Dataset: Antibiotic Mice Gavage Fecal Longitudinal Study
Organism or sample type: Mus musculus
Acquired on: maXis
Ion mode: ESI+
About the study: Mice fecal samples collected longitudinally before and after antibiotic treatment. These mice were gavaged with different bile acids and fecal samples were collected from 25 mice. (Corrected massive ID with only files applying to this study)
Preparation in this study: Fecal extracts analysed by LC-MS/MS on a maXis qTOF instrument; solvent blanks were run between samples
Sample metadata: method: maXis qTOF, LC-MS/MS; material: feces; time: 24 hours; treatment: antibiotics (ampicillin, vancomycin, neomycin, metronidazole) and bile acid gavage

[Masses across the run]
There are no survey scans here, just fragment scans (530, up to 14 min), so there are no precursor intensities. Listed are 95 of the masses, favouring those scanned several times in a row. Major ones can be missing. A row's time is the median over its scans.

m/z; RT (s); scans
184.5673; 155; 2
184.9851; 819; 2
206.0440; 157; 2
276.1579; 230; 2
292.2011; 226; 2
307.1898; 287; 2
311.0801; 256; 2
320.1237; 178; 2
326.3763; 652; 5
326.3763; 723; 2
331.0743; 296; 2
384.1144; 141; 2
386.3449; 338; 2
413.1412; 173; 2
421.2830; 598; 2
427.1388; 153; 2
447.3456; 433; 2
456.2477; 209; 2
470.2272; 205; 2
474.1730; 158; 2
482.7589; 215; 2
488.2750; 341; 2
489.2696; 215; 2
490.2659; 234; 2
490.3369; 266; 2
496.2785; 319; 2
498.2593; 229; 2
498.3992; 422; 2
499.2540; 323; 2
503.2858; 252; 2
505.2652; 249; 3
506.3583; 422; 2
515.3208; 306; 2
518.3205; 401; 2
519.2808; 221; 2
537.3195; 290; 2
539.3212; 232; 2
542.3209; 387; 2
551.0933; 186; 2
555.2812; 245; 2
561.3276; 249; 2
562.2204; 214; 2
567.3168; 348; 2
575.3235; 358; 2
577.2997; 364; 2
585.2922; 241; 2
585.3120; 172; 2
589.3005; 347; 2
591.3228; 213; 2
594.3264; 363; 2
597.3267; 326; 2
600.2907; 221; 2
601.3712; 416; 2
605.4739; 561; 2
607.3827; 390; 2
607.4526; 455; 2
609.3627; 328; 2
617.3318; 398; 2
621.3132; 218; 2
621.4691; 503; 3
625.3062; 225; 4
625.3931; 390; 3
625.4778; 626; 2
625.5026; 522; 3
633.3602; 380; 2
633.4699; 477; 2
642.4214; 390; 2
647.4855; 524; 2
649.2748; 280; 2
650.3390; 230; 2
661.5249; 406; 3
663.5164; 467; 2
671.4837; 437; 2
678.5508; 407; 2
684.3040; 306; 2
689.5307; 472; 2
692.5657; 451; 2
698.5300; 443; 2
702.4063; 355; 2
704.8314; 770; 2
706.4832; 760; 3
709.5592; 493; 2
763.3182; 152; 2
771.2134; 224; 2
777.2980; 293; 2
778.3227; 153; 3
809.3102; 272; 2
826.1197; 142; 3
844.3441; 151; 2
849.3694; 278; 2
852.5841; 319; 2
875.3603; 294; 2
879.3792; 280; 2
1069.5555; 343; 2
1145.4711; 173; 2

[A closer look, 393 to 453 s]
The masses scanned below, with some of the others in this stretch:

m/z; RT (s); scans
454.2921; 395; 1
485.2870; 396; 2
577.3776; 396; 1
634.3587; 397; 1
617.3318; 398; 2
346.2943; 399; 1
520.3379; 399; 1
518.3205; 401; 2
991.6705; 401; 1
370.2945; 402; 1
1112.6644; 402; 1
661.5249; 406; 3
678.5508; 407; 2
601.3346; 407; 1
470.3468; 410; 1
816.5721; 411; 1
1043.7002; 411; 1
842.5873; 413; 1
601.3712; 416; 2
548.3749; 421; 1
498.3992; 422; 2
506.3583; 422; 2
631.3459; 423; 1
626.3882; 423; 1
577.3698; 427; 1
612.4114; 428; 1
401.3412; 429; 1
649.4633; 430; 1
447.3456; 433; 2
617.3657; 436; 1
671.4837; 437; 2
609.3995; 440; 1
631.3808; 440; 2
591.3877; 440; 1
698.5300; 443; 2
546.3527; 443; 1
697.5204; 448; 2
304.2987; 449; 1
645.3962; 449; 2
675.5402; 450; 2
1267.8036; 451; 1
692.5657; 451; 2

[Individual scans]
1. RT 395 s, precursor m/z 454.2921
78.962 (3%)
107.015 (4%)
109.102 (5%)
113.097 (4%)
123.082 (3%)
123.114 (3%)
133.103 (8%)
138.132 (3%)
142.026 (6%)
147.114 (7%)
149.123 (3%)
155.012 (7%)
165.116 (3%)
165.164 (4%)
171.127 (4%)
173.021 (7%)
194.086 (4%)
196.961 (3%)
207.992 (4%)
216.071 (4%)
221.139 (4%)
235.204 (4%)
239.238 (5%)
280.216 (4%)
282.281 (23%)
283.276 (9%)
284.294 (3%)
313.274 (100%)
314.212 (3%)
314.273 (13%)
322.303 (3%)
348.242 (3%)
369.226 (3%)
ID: Level 3: LPE 16:0 | C21H44NO7P | [M+H]+. The spectrum gives chain length, not branching or attachment site.
Peak assignments: 109.102: C8H13+; 113.097: C7H13O+; 142.026: C2H9NO4P+; 173.021: C3H10O6P+; 313.274: C19H37O3+

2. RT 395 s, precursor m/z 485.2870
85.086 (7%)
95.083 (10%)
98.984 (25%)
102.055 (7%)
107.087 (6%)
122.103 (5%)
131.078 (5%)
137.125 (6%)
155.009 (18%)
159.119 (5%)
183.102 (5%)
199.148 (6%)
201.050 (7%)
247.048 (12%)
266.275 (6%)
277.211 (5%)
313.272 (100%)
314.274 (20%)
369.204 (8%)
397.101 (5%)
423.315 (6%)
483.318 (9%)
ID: A weak lead: LPG 16:0, C22H45O9P, [M+H]+. A better scan would help confirm this. Confidence 0.69.
Peak assignments: 98.984: H4O4P+; 155.009: C3H8O5P+; 183.102: C10H15O3+; 199.148: C15H19+; 313.272: C19H37O3+; 369.204: C16H34O7P+

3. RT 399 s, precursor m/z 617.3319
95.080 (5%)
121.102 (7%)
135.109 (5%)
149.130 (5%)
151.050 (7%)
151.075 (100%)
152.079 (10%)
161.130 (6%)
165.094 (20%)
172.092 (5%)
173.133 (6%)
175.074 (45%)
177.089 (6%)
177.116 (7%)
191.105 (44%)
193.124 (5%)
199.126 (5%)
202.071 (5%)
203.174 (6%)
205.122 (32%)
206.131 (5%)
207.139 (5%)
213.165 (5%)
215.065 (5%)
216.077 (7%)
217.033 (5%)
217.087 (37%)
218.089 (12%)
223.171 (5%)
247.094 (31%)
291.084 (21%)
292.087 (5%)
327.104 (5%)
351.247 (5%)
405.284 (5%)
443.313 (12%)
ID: Ion formula probably C34H49O10+. Another ion of the same compound would help confirm this.

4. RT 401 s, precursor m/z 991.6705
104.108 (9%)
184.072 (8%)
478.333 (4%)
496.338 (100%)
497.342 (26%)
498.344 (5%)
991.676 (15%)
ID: Ion formula C48H101N2O14P2+; adduct and structure open. Confidence 0.98.
Peak assignments: 104.108: C5H14NO+; 184.072: C5H15NO4P+; 991.676: C48H101N2O14P2+ precursor

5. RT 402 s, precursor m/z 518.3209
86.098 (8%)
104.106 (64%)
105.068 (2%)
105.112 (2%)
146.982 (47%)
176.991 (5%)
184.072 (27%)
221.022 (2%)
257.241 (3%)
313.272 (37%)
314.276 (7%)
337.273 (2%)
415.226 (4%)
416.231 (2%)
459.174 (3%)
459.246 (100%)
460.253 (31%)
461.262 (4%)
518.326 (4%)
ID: Tentative: LPC 16:0 (C24H50NO7P, [M+Na]+).
Peak assignments: 104.106: C5H14NO+; 146.982: C2H5NaO4P+; 313.272: C19H37O3+; 459.246: C21H41NaO7P+; 518.326: C24H50NNaO7P+ precursor

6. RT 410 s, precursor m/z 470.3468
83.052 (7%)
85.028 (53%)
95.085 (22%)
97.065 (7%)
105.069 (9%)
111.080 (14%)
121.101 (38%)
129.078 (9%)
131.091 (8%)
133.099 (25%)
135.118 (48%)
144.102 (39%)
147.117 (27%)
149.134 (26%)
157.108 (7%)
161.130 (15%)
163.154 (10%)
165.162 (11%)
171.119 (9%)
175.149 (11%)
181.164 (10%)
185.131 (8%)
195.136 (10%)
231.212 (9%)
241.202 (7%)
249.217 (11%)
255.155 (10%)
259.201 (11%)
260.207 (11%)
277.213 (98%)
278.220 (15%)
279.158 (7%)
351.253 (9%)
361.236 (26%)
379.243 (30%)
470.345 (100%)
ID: acylcarnitine; CAR 19:2;O2; C26H47NO6; [M+H]+. The places of the oxygens and of any double bond are not determined.
Peak assignments: 85.028: C4H5O2+; 95.085: C7H11+; 97.065: C6H9O+; 105.069: C8H9+; 111.080: C7H11O+; 121.101: C9H13+; 144.102: C7H14NO2+; 147.117: C11H15+; 165.162: C12H21+; 195.136: C12H19O2+; 351.253: C21H35O4+; 470.345: C26H48NO6+ precursor

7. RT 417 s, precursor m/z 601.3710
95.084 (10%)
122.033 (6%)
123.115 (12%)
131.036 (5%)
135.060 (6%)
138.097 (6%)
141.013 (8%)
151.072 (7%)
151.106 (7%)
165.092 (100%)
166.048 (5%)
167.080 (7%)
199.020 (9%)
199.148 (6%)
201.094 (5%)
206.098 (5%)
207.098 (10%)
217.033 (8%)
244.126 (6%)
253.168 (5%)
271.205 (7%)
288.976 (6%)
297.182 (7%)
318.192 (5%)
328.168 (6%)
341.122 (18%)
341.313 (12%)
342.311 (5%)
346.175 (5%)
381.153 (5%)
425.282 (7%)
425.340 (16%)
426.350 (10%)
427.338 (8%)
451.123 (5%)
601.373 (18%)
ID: Ion formula probably C35H53O8+. A better scan would help confirm this.

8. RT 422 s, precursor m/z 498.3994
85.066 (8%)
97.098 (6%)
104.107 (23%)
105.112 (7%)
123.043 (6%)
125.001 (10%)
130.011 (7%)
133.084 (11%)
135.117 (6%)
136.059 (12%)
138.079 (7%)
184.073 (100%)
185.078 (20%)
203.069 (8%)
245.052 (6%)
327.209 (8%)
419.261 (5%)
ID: Fragments with one fitting formula: 135.117 C10H15+, 104.107 C5H14NO+.

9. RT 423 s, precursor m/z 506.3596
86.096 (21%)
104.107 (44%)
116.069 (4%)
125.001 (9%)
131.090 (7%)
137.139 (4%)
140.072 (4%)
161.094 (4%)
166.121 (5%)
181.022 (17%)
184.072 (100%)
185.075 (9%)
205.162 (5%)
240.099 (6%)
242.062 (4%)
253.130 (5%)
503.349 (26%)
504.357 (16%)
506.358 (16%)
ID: Likely formula C26H52NO6P ([M+H]+, ion C26H53NO6P+). A better scan would help confirm this. Confidence 0.92.
Peak assignments: 86.096: C5H12N+; 104.107: C5H14NO+; 166.121: C10H16NO+; 184.072: C5H15NO4P+; 240.099: C8H19NO5P+; 506.358: C26H53NO6P+ precursor

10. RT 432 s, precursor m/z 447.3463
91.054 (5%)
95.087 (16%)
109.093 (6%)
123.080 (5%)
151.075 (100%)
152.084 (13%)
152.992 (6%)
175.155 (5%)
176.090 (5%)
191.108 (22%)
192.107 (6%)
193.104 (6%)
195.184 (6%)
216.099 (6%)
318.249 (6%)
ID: Ion formula C28H47O4+; adduct and structure open. A better scan would help confirm this. Confidence 0.90.
Peak assignments: 91.054: C7H7+; 123.080: C8H11O+; 151.075: C9H11O2+; 152.084: C9H12O2+•
Ranked candidates for C28H46O4 [M+H]+: 0.11 13'-Carboxy-gamma-tocopherol, Cc1c(O)cc2c(c1C)OC(C)(CCCC(C)CCCC(C)CCCC(C)C(=O)O)CC2; 0.89 other

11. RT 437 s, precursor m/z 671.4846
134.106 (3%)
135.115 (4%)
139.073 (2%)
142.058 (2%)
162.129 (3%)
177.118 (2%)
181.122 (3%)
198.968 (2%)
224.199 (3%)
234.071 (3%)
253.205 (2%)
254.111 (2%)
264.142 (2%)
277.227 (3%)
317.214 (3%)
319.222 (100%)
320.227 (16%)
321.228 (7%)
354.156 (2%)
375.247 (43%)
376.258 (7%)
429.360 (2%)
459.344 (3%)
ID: Ion formula probably C39H68NaO7+.
Peak assignments: 319.222: C18H32NaO3+; 375.247: C21H36NaO4+

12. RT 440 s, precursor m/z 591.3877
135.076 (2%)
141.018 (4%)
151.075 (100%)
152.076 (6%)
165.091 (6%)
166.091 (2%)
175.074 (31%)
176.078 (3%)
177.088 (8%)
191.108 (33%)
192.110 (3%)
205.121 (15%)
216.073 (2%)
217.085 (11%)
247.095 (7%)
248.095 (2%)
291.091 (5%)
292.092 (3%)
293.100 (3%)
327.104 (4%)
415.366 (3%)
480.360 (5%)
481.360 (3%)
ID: Ion formula C34H55O8+; adduct and structure open. Confidence 0.95.
Peak assignments: 141.018: C6H5O4+; 151.075: C9H11O2+; 165.091: C10H13O2+; 205.121: C13H17O2+; 217.085: C13H13O3+; 247.095: C14H15O4+

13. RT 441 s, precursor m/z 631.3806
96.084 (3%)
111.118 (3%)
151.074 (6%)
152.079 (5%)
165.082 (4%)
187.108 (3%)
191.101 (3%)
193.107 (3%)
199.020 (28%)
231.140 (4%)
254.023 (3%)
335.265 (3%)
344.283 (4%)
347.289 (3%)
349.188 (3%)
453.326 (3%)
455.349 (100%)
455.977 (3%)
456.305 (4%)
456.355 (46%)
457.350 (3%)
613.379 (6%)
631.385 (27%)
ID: Likely formula C34H56O9 ([M+Na]+, ion C34H56NaO9+). Confidence 0.83.
Peak assignments: 151.074: C9H11O2+; 199.020: C6H8NaO6+; 455.349: C28H48NaO3+; 631.385: C34H56NaO9+ precursor

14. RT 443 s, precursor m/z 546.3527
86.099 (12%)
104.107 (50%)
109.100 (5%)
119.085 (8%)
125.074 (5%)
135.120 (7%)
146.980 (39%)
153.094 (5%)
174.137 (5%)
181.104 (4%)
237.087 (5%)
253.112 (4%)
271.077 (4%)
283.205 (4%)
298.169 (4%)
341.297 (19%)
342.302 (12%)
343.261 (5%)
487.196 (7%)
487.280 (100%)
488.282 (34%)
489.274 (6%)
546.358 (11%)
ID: C26H54NO7P, [M+Na]+: LPC 18:0 or an isomer (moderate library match).
Peak assignments: 104.107: C5H14NO+; 109.100: C8H13+; 146.980: C2H5NaO4P+; 487.280: C23H45NaO7P+

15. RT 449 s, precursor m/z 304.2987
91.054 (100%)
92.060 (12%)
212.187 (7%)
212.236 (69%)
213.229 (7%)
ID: Benzododecinium, CCCCCCCCCCCC[N+](C)(C)Cc1ccccc1 or a close isomer (C21H38N, [M]+). Confidence 0.96.
Peak assignments: 91.054: C7H7+; 212.236: C14H30N+

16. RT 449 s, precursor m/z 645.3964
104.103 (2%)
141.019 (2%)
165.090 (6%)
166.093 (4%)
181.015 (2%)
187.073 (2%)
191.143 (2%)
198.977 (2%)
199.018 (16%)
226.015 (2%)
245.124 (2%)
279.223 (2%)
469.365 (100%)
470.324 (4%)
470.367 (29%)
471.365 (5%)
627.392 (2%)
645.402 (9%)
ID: Likely formula C35H58O9 ([M+Na]+, ion C35H58NaO9+). Confidence 0.96.
Peak assignments: 165.090: C10H13O2+; 469.365: C29H50NaO3+

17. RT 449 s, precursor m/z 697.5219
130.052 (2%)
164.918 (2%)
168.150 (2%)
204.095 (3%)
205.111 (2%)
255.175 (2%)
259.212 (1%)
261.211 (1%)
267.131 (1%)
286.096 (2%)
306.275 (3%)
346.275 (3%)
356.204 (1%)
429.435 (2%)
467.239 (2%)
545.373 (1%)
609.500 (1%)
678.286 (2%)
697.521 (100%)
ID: A weak lead: PE-Cer 35:1;O2, C37H75N2O6P, [M+Na]+. Another ion of the same compound would help confirm this. Confidence 0.57.
Peak assignments: 255.175: C18H23O+; 259.212: C15H28N2Na+; 306.275: C18H37NNaO+; 697.521: C37H75N2NaO6P+ precursor

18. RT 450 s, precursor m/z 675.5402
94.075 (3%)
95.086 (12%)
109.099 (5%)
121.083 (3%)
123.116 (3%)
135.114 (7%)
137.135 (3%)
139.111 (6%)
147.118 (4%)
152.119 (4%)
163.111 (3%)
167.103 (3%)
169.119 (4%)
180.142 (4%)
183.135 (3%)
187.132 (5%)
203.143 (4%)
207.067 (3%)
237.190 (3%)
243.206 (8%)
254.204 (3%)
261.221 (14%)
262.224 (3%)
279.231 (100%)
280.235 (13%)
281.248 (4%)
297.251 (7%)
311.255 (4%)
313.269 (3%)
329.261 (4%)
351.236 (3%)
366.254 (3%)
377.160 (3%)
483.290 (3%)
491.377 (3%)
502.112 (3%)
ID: Comes out with scan 17, and together they fit one molecule, C37H75N2O6P, as [M+Na]+ there and [M+H]+ here. A weak lead: PE-Cer 35:1;O2, C37H75N2O6P, [M+H]+. A better scan would help confirm this. Confidence 0.68.
Peak assignments: 95.086: C7H11+; 139.111: C9H15O+; 147.118: C11H15+; 187.132: C10H19O3+; 243.206: C13H27N2O2+; 261.221: C18H29O+; 279.231: C18H31O2+; 281.248: C18H33O2+

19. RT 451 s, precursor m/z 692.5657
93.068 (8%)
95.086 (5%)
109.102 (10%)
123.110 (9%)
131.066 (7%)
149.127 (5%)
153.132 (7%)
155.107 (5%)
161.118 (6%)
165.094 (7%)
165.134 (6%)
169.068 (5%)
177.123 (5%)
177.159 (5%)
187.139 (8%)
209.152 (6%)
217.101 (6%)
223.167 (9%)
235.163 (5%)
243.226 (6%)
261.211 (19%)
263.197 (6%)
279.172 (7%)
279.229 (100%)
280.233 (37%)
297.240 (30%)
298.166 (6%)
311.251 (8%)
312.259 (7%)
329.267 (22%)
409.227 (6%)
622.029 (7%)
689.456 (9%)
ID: Comes out with scan 17, and together they fit one molecule, C37H75N2O6P, as [M+Na]+ there and [M+NH4]+ here. Going by this scan only: Fragments with one fitting formula: 155.107 C9H15O2+, 149.127 C6H17N2O2+, 95.086 C7H11+.

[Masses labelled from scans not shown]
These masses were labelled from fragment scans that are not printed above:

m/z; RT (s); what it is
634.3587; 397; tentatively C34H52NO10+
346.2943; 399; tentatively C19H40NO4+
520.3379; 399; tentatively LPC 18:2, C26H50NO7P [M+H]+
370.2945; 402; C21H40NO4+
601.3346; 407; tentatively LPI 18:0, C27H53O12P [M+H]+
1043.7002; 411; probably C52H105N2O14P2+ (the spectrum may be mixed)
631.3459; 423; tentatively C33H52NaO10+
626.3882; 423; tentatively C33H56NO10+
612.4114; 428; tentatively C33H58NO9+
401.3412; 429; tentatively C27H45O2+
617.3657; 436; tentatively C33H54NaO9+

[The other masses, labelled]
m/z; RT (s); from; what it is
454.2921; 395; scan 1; LPE 16:0, C21H44NO7P [M+H]+
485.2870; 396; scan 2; tentatively LPG 16:0, C22H45O9P [M+H]+
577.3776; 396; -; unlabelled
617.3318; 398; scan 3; tentatively C34H49O10+
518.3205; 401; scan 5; tentatively LPC 16:0 or an isomer, C24H50NO7P [M+Na]+
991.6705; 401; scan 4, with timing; probably [2M+H]+ of the molecule that gives 518.3205 (tentatively LPC 16:0 or an isomer)
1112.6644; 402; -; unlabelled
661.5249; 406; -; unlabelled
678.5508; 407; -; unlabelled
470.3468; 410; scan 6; CAR 19:2;O2, C26H47NO6 [M+H]+
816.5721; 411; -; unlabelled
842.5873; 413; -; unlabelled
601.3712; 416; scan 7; tentatively C35H53O8+
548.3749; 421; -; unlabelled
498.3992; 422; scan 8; unlabelled
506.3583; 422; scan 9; probably C26H52NO6P [M+H]+
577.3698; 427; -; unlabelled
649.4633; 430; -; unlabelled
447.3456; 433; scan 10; probably C28H47O4+
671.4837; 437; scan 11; tentatively C39H68NaO7+
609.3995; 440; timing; probably [M+H]+ of the molecule that gives 631.3808 (C34H56O9)
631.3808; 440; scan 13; probably C34H56O9 [M+Na]+
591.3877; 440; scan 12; C34H55O8+
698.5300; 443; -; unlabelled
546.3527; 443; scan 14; tentatively LPC 18:0 or an isomer, C26H54NO7P [M+Na]+
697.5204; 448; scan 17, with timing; probably [M+Na]+ of the molecule that gives 675.5402 (tentatively PE-Cer 35:1;O2)
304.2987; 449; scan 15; Benzododecinium or an isomer, C21H38N [M]+, usually a lab contaminant
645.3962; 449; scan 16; probably C35H58O9 [M+Na]+
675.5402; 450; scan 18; tentatively PE-Cer 35:1;O2, C37H75N2O6P [M+H]+
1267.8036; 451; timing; probably [2M+Na]+ of the molecule that gives 645.3962 (C35H58O9)
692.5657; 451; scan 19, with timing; probably [M+NH4]+ of the molecule that gives 675.5402 (tentatively PE-Cer 35:1;O2)

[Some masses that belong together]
- At 401 s, 2 masses probably come from one molecule, tentatively LPC 16:0 or an isomer (C24H50NO7P): 518.3205 [M+Na]+ and 991.6705 [2M+H]+.
- At 440 s, 2 masses probably come from one molecule, C34H56O9: 631.3808 [M+Na]+ and 609.3995 [M+H]+.
- At 449 s, 2 masses probably come from one molecule, C35H58O9: 645.3962 [M+Na]+ and 1267.8036 [2M+Na]+.
- At 450 s, 3 masses probably come from one molecule, tentatively PE-Cer 35:1;O2 (C37H75N2O6P): 675.5402 [M+H]+, 697.5204 [M+Na]+ and 692.5657 [M+NH4]+.